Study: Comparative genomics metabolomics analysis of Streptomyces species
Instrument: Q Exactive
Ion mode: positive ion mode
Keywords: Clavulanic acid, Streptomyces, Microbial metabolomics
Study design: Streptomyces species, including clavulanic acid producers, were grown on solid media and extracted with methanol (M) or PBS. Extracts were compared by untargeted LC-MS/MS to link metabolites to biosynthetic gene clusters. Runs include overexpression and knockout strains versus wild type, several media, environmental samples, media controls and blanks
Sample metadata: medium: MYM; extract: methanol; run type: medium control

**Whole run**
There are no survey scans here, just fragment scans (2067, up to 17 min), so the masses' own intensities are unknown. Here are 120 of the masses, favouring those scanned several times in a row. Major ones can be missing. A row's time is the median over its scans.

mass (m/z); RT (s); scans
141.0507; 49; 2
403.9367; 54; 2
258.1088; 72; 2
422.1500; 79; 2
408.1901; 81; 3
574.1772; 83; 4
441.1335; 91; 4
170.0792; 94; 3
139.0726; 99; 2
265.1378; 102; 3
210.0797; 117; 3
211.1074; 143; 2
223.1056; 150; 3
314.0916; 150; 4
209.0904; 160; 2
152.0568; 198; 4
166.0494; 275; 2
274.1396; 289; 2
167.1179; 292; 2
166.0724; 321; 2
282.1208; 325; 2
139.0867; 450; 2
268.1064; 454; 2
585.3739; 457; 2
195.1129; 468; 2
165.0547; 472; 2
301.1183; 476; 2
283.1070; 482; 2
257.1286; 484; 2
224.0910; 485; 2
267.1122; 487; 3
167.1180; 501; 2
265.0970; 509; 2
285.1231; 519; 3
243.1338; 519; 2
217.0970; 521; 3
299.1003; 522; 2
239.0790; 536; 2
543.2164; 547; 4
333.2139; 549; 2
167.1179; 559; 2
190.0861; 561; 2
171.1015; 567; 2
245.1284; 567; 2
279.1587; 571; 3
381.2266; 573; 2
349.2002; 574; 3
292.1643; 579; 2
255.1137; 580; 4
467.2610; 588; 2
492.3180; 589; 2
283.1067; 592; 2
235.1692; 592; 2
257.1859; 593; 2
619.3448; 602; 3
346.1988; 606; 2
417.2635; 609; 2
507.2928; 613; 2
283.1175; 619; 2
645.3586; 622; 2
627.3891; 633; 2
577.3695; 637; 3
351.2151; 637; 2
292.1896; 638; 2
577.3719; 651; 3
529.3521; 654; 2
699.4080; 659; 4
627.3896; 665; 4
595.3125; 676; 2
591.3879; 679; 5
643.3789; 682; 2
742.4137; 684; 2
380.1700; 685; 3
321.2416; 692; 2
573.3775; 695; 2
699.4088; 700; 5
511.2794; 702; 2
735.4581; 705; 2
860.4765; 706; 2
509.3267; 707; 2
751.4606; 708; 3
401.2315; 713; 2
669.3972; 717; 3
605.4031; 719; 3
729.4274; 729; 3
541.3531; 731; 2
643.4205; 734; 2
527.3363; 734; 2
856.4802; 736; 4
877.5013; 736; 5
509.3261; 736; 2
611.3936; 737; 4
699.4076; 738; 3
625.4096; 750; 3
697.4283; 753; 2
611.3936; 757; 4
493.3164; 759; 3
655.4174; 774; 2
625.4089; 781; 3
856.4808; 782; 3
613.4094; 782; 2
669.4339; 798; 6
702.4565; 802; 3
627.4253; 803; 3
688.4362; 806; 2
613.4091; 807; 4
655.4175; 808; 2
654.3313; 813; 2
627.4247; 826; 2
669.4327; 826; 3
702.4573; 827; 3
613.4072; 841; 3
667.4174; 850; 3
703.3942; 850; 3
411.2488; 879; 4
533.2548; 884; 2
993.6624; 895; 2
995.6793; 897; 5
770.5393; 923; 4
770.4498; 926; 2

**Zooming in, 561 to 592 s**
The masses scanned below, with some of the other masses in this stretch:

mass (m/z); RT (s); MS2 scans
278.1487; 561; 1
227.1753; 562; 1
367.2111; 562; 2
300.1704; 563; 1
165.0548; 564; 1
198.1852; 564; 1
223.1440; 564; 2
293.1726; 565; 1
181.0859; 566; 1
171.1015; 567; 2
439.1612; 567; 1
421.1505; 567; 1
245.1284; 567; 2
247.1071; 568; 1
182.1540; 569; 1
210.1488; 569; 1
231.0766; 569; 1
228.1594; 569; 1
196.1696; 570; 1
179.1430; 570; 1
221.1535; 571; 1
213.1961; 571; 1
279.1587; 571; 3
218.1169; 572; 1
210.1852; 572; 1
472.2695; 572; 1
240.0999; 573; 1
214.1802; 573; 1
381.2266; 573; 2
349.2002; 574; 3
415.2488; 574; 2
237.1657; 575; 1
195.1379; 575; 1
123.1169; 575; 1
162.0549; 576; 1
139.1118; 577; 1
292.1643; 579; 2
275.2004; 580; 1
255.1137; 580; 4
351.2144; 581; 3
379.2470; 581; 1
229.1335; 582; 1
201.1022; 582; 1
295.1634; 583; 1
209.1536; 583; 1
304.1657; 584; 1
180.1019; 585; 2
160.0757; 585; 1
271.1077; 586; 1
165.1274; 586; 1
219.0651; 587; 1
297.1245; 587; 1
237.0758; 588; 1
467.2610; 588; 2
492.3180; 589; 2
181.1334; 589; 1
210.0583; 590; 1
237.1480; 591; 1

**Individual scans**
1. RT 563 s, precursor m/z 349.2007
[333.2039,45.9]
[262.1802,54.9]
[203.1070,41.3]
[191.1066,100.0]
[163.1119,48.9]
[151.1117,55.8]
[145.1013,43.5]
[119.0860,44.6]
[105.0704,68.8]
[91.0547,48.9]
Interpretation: Fragments with one fitting formula: 163.1119 C11H15O+, 151.1117 C10H15O+, 145.1013 C11H13+, 119.0860 C9H11+, 105.0704 C8H9+, 91.0547 C7H7+.

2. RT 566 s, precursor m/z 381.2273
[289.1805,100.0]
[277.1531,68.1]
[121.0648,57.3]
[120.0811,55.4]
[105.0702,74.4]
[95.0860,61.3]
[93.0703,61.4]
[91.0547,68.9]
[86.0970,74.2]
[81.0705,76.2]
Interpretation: Fragments with one fitting formula: 121.0648 C8H9O+, 120.0811 C8H10N+, 105.0702 C8H9+, 95.0860 C7H11+, 93.0703 C7H9+, 91.0547 C7H7+, 86.0970 C5H12N+, 81.0705 C6H9+.

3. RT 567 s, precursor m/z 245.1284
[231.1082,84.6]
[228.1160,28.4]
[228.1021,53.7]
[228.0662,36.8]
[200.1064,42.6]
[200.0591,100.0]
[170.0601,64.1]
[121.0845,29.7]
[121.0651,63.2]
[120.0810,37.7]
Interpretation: Best ion formula, uncertain: C14H17N2O2+. (p = 0.77).
Assigned peaks: 228.1021 C14H14NO2+ (NH3 lost); 200.1064 C13H14NO+ (CH3NO lost); 170.0601 C11H8NO+ (C3H9NO lost); 121.0651 C8H9O+; 120.0810 C8H10N+

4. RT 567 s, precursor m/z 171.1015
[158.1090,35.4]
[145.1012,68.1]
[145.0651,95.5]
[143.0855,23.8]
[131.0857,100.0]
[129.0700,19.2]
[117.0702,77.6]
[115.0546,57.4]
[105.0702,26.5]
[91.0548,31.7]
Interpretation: Neutral losses: 3 H2O to 117.0702. Fragments with one fitting formula: 105.0702 C8H9+.

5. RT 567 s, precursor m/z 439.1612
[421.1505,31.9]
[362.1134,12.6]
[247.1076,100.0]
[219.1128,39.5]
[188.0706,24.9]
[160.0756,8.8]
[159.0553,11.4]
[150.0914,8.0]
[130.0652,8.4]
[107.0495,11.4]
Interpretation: Tentatively O-thaxtomin A, CN1C(=O)C(O)(Cc2ccccc2O)N(C)C(=O)C1Cc1c[nH]c2cccc([N+](=O)[O-])c12 or a related isomer (C22H22N4O6, [M+H]+). (p = 0.51). Class: Carboxylic acids and derivatives.
Assigned peaks: 421.1505 C22H21N4O5+ (H2O lost); 362.1134 C20H16N3O4+ (C2H7NO2 lost); 247.1076 C13H15N2O3+; 219.1128 C12H15N2O2+; 188.0706 C11H10NO2+; 160.0756 C10H10NO+; 159.0553 C9H7N2O+; 150.0914 C9H12NO+; 130.0652 C9H8N+; 107.0495 C7H7O+

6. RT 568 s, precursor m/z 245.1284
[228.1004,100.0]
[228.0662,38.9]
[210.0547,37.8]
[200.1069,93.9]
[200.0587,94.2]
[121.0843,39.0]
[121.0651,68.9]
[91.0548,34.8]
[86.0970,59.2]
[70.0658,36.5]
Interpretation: Best ion formula, uncertain: C14H17N2O2+. (p = 0.77).
Assigned peaks: 200.1069 C13H14NO+ (CH3NO lost); 121.0651 C8H9O+; 91.0548 C7H7+; 86.0970 C5H12N+; 70.0658 C4H8N+

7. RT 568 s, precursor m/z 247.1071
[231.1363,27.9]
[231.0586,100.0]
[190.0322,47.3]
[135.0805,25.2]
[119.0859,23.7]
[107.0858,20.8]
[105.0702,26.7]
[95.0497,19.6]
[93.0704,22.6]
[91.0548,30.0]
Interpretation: Ion C13H15N2O3+, likely [M+H]+ of C13H14N2O3; structure open. This scan alone may not settle the call. (p = 0.86).
Assigned peaks: 135.0805 C9H11O+; 119.0859 C9H11+; 107.0858 C8H11+; 105.0702 C8H9+; 95.0497 C6H7O+; 93.0704 C7H9+; 91.0548 C7H7+

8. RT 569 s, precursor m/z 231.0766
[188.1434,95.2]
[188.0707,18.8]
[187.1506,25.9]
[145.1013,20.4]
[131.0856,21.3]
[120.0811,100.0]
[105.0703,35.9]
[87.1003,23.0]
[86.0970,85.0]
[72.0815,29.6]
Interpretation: Best ion formula, uncertain: C12H11N2O3+. This ion alone may not settle the call.

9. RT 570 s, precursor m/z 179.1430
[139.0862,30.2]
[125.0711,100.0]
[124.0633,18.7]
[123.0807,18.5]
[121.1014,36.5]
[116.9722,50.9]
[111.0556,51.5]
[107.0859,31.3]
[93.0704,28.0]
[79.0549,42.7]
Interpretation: Neutral losses: C4H8 to 123.0807. Fragments with one fitting formula: 123.0807 C8H11O+, 121.1014 C9H13+, 107.0859 C8H11+, 93.0704 C7H9+, 79.0549 C6H7+.

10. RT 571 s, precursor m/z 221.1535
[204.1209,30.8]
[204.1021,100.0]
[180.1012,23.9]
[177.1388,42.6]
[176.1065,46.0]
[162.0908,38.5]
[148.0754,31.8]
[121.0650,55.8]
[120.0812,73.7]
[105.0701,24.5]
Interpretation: Fragments with one fitting formula: 121.0650 C8H9O+, 105.0701 C8H9+.

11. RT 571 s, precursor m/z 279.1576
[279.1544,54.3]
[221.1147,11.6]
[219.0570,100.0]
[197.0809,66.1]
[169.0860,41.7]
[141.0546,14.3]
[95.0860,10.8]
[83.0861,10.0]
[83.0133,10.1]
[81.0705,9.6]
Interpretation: Ion C16H23O4+, likely [M+H]+ of C16H22O4; structure open. (p = 0.77).
Assigned peaks: 197.0809 C10H13O4+ (C6H10 lost); 169.0860 C9H13O3+; 141.0546 C7H9O3+; 95.0860 C7H11+; 83.0861 C6H11+; 83.0133 C4H3O2+; 81.0705 C6H9+

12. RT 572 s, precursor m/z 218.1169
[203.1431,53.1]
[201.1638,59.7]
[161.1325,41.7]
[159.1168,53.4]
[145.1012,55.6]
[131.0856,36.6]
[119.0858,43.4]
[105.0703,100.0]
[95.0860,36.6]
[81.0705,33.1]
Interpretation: Best ion formula, uncertain: C13H16NO2+. (p = 0.80).
Assigned peaks: 159.1168 C12H15+ (CHNO2 lost); 145.1012 C11H13+ (C2H3NO2 lost); 131.0856 C10H11+ (C3H5NO2 lost); 119.0858 C9H11+ (C4H5NO2 lost); 105.0703 C8H9+; 95.0860 C7H11+; 81.0705 C6H9+

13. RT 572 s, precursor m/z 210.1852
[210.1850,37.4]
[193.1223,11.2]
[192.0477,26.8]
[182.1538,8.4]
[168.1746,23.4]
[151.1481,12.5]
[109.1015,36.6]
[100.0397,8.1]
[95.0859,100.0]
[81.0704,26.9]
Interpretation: Ion C13H24NO+, likely [M+H]+ of C13H23NO; structure open. (p = 0.82).
Possible structures for C13H23NO [M+H]+ (probability): 0.47 N-[(2E,4E)-undeca-2,4-dienyl]acetamide, CCCCCCC=CC=CCNC(C)=O; 0.53 not listed
Assigned peaks: 210.1850 precursor; 182.1538 C11H20NO+ (C2H4 lost); 168.1746 C11H22N+ (C2H2O lost); 151.1481 C11H19+ (C2H5NO lost); 109.1015 C8H13+; 95.0859 C7H11+; 81.0704 C6H9+

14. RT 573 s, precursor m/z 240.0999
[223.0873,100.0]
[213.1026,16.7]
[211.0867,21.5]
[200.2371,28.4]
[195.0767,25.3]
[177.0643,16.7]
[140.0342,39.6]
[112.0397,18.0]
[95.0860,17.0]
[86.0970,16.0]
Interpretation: Best ion formula, uncertain: C13H15NNaO2+. This ion alone may not settle the call. Some main peaks are unassigned, so the spectrum may be mixed.

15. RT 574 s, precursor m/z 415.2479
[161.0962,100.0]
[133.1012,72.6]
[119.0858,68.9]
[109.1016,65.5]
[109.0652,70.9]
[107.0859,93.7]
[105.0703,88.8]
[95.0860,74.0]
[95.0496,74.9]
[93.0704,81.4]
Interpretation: Fragments with one fitting formula: 133.1012 C10H13+, 119.0858 C9H11+, 109.1016 C8H13+, 109.0652 C7H9O+, 107.0859 C8H11+, 105.0703 C8H9+, 95.0860 C7H11+, 95.0496 C6H7O+, 93.0704 C7H9+.

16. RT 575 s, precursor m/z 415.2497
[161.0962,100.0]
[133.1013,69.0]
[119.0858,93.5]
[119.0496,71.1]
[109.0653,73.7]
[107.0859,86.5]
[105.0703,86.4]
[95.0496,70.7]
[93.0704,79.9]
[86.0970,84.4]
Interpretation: Fragments with one fitting formula: 133.1013 C10H13+, 119.0858 C9H11+, 109.0653 C7H9O+, 107.0859 C8H11+, 105.0703 C8H9+, 95.0496 C6H7O+, 93.0704 C7H9+, 86.0970 C5H12N+. Tentative formulas, best first: C26H31N4O+ 0.29.

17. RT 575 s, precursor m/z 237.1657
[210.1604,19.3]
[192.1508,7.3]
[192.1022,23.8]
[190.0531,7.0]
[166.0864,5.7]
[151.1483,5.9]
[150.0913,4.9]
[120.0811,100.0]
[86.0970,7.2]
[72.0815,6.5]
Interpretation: Fragments with one fitting formula: 151.1483 C11H19+, 72.0815 C4H10N+.

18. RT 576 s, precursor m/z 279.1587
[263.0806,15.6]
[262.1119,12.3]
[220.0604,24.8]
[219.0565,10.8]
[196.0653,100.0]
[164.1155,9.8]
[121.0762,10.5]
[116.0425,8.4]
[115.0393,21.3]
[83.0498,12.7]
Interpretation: Ion formula C16H23O4+; adduct and structure open. This scan alone may not settle the call. Some main peaks are unassigned, so the spectrum may be mixed.

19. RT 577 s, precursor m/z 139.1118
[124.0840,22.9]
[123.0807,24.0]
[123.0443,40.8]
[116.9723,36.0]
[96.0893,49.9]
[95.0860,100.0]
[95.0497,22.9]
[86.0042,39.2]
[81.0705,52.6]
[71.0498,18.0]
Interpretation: Neutral losses: C5H8 to 71.0498. Fragments with one fitting formula: 123.0807 C8H11O+, 95.0860 C7H11+, 95.0497 C6H7O+, 81.0705 C6H9+, 71.0498 C4H7O+.

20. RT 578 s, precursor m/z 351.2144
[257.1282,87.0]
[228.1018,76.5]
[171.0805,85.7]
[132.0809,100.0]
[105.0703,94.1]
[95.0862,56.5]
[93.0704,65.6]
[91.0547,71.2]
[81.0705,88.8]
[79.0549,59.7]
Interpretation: Fragments with one fitting formula: 132.0809 C9H10N+, 105.0703 C8H9+, 95.0862 C7H11+, 93.0704 C7H9+, 91.0547 C7H7+, 81.0705 C6H9+, 79.0549 C6H7+.

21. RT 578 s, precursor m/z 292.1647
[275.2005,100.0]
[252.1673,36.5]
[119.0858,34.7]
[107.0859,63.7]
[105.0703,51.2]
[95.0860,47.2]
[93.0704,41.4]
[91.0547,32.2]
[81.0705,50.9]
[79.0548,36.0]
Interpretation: Fragments with one fitting formula: 119.0858 C9H11+, 107.0859 C8H11+, 105.0703 C8H9+, 95.0860 C7H11+, 93.0704 C7H9+, 91.0547 C7H7+, 81.0705 C6H9+, 79.0548 C6H7+.

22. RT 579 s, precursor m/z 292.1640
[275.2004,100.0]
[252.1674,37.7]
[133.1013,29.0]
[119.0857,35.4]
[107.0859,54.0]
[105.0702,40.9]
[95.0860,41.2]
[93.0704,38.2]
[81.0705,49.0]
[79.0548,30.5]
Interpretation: Fragments with one fitting formula: 133.1013 C10H13+, 119.0857 C9H11+, 107.0859 C8H11+, 105.0702 C8H9+, 95.0860 C7H11+, 93.0704 C7H9+, 81.0705 C6H9+, 79.0548 C6H7+.

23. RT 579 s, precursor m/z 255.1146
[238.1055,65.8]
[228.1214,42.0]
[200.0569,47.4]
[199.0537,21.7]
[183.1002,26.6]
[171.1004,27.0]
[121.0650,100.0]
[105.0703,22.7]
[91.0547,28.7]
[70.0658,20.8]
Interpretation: Fragments with one fitting formula: 121.0650 C8H9O+, 105.0703 C8H9+, 91.0547 C7H7+, 70.0658 C4H8N+.

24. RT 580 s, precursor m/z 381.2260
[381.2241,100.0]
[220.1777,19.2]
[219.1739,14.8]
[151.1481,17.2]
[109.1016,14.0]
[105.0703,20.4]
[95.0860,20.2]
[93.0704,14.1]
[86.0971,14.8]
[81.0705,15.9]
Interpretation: Neutral losses: C6H10O5 to 219.1739. Fragments with one fitting formula: 151.1481 C11H19+, 109.1016 C8H13+, 105.0703 C8H9+, 95.0860 C7H11+, 93.0704 C7H9+, 86.0971 C5H12N+, 81.0705 C6H9+.

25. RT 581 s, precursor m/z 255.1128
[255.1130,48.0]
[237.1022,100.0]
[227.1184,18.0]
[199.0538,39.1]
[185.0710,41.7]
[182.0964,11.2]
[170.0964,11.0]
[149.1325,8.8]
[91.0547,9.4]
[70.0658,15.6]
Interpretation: Ion C15H15N2O2+, likely [M+H]+ of C15H14N2O2; structure open. (p = 0.71).
Assigned peaks: 255.1130 precursor; 237.1022 C15H13N2O+ (H2O lost); 227.1184 C14H15N2O+ (CO lost); 185.0710 C11H9N2O+ (C4H6O lost); 182.0964 C13H12N+ (C2H3NO2 lost); 170.0964 C12H12N+ (C3H3NO2 lost); 91.0547 C7H7+; 70.0658 C4H8N+

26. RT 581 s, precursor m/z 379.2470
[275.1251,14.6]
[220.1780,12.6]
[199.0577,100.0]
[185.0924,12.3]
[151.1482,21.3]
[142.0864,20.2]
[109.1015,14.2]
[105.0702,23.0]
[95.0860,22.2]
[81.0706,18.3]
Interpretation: Fragments with one fitting formula: 151.1482 C11H19+, 142.0864 C7H12NO2+, 109.1015 C8H13+, 105.0702 C8H9+, 95.0860 C7H11+, 81.0706 C6H9+.

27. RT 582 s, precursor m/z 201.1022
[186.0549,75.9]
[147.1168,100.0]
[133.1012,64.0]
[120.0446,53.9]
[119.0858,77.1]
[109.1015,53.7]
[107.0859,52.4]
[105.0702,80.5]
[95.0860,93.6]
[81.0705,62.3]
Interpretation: Ion formula C12H13N2O+; adduct and structure open. This ion alone may not settle the call. (p = 0.96).
Assigned peaks: 133.1012 C10H13+ (C2N2O lost); 120.0446 C7H6NO+ (C5H7N lost); 119.0858 C9H11+ (C3H2N2O lost); 107.0859 C8H11+ (C4H2N2O lost); 105.0702 C8H9+ (C4H4N2O lost); 81.0705 C6H9+

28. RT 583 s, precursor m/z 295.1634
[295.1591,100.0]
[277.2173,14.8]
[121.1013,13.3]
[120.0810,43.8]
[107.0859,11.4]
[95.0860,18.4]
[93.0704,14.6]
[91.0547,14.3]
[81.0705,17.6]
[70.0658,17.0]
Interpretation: Fragments with one fitting formula: 121.1013 C9H13+, 107.0859 C8H11+, 95.0860 C7H11+, 93.0704 C7H9+, 91.0547 C7H7+, 81.0705 C6H9+, 70.0658 C4H8N+.

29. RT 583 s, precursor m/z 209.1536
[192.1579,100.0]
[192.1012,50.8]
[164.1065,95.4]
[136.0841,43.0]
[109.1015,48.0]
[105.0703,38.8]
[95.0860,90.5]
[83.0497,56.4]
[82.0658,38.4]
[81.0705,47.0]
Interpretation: Fragments with one fitting formula: 109.1015 C8H13+, 105.0703 C8H9+, 95.0860 C7H11+, 83.0497 C5H7O+, 81.0705 C6H9+.

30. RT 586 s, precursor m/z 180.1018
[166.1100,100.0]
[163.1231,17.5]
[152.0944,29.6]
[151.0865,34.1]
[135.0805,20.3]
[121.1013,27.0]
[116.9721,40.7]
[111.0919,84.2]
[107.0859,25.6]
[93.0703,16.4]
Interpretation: Best ion formula, uncertain: C10H14NO2+. Some main peaks are unassigned, so the spectrum may be mixed.

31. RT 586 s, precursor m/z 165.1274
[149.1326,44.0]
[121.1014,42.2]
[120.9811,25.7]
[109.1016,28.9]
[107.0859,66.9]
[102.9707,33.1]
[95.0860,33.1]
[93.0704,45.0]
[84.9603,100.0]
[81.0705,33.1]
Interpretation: Ion formula C11H17O+; adduct and structure open. (p = 1.00).
Assigned peaks: 121.1014 C9H13+ (C2H4O lost); 109.1016 C8H13+ (C3H4O lost); 107.0859 C8H11+ (C3H6O lost); 95.0860 C7H11+ (C4H6O lost); 93.0704 C7H9+ (C4H8O lost); 81.0705 C6H9+ (C5H8O lost)

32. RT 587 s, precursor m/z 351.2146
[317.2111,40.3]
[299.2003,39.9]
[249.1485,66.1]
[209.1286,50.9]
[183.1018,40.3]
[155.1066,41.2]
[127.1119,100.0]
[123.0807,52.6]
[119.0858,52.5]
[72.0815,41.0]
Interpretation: Best ion formula, uncertain: C20H31O5+. (p = 0.70).
Assigned peaks: 249.1485 C15H21O3+; 183.1018 C10H15O3+; 155.1066 C9H15O2+; 127.1119 C8H15O+; 123.0807 C8H11O+; 119.0858 C9H11+

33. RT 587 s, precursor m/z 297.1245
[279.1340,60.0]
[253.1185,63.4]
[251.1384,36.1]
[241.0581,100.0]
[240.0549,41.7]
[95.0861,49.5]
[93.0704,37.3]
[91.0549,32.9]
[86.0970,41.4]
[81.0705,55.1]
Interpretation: Fragments with one fitting formula: 95.0861 C7H11+, 93.0704 C7H9+, 91.0549 C7H7+, 86.0970 C5H12N+, 81.0705 C6H9+.

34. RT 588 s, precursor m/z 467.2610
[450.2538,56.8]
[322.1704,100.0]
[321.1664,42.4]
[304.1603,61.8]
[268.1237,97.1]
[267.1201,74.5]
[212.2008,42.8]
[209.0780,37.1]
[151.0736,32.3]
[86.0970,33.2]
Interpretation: Fragments with one fitting formula: 86.0970 C5H12N+.

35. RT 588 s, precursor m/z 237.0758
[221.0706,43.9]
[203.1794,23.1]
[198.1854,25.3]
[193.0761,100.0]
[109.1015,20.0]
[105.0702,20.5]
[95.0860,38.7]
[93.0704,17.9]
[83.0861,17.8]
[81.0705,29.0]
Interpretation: Ion formula C12H13O5+; adduct and structure open. This ion alone may not settle the call. Some main peaks are unassigned, so the spectrum may be mixed.

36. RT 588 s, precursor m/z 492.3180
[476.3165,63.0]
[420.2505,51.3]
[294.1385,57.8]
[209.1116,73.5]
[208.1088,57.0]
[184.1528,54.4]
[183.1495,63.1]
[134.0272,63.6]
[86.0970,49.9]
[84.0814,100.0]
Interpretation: Fragments with one fitting formula: 86.0970 C5H12N+, 84.0814 C5H10N+.

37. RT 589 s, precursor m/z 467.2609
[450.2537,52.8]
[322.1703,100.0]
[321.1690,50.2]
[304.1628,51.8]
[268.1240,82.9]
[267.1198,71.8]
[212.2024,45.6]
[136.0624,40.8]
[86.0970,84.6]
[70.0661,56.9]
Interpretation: Fragments with one fitting formula: 136.0624 C5H6N5+, 86.0970 C5H12N+.

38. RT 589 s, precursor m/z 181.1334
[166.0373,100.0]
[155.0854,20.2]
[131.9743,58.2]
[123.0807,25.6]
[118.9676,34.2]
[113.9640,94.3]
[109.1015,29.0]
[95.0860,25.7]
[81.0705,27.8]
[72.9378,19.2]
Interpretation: Best ion formula, uncertain: C10H17N2O+. This scan alone may not settle the call. Some main peaks are unassigned, so the spectrum may be mixed.

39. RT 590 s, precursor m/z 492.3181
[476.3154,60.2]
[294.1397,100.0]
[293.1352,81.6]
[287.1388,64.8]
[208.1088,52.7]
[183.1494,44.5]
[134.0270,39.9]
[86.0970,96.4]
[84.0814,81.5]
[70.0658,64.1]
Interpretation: Fragments with one fitting formula: 86.0970 C5H12N+, 84.0814 C5H10N+.

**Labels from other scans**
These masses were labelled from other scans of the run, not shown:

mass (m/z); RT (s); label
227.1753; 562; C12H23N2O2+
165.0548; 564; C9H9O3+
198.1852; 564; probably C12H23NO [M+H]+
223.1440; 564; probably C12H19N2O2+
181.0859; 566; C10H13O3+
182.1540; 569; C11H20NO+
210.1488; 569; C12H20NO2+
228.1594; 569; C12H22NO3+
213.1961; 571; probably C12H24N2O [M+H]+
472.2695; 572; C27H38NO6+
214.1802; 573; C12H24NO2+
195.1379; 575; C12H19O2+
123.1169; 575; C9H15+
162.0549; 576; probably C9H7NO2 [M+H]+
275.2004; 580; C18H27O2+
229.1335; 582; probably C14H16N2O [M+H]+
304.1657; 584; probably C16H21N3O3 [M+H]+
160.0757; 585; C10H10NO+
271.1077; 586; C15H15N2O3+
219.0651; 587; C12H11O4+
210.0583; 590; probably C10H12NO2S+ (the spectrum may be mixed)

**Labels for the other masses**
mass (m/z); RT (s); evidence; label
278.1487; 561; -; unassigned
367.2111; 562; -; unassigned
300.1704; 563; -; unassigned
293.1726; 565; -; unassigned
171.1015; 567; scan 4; unassigned
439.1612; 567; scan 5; tentatively O-thaxtomin A or an isomer, C22H22N4O6 [M+H]+
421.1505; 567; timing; probably [M+H-H2O]+ of the molecule that gives 439.1612 (tentatively O-thaxtomin A or an isomer)
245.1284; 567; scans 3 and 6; tentatively C14H17N2O2+
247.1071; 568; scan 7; probably C13H14N2O3 [M+H]+
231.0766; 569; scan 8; tentatively C12H11N2O3+
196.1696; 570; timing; probably [M+H-NH3]+ of the molecule that gives 213.1961 (C12H24N2O)
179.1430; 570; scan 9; unassigned
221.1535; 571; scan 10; unassigned
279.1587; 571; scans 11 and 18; probably C16H22O4 [M+H]+
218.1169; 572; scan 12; tentatively C13H16NO2+
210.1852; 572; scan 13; probably C13H23NO [M+H]+
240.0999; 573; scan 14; tentatively C13H15NNaO2+ (the spectrum may be mixed)
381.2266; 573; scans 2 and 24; unassigned
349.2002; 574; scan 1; unassigned
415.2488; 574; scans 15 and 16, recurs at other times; unassigned (perhaps background, or a peak's tail)
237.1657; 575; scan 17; unassigned
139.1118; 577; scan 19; unassigned
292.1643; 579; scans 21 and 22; unassigned
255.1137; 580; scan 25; probably C15H14N2O2 [M+H]+
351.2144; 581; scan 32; tentatively C20H31O5+
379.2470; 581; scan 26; unassigned
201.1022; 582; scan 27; probably C12H13N2O+
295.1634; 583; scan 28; unassigned
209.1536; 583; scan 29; unassigned
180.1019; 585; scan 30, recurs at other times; tentatively C10H14NO2+ (the spectrum may be mixed) (perhaps background, or a peak's tail)
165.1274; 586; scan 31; C11H17O+
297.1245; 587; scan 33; unassigned
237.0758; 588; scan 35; probably C12H13O5+ (the spectrum may be mixed)
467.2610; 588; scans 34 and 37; unassigned
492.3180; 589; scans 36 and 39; unassigned
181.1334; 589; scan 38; tentatively C10H17N2O+ (the spectrum may be mixed)
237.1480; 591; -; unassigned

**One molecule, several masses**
- At 567 s, 2 masses probably come from one molecule, tentatively O-thaxtomin A or an isomer (C22H22N4O6): 439.1612 [M+H]+ and 421.1505 [M+H-H2O]+.
- At 571 s, 2 masses probably come from one molecule, C12H24N2O: 213.1961 [M+H]+ and 196.1696 [M+H-NH3]+.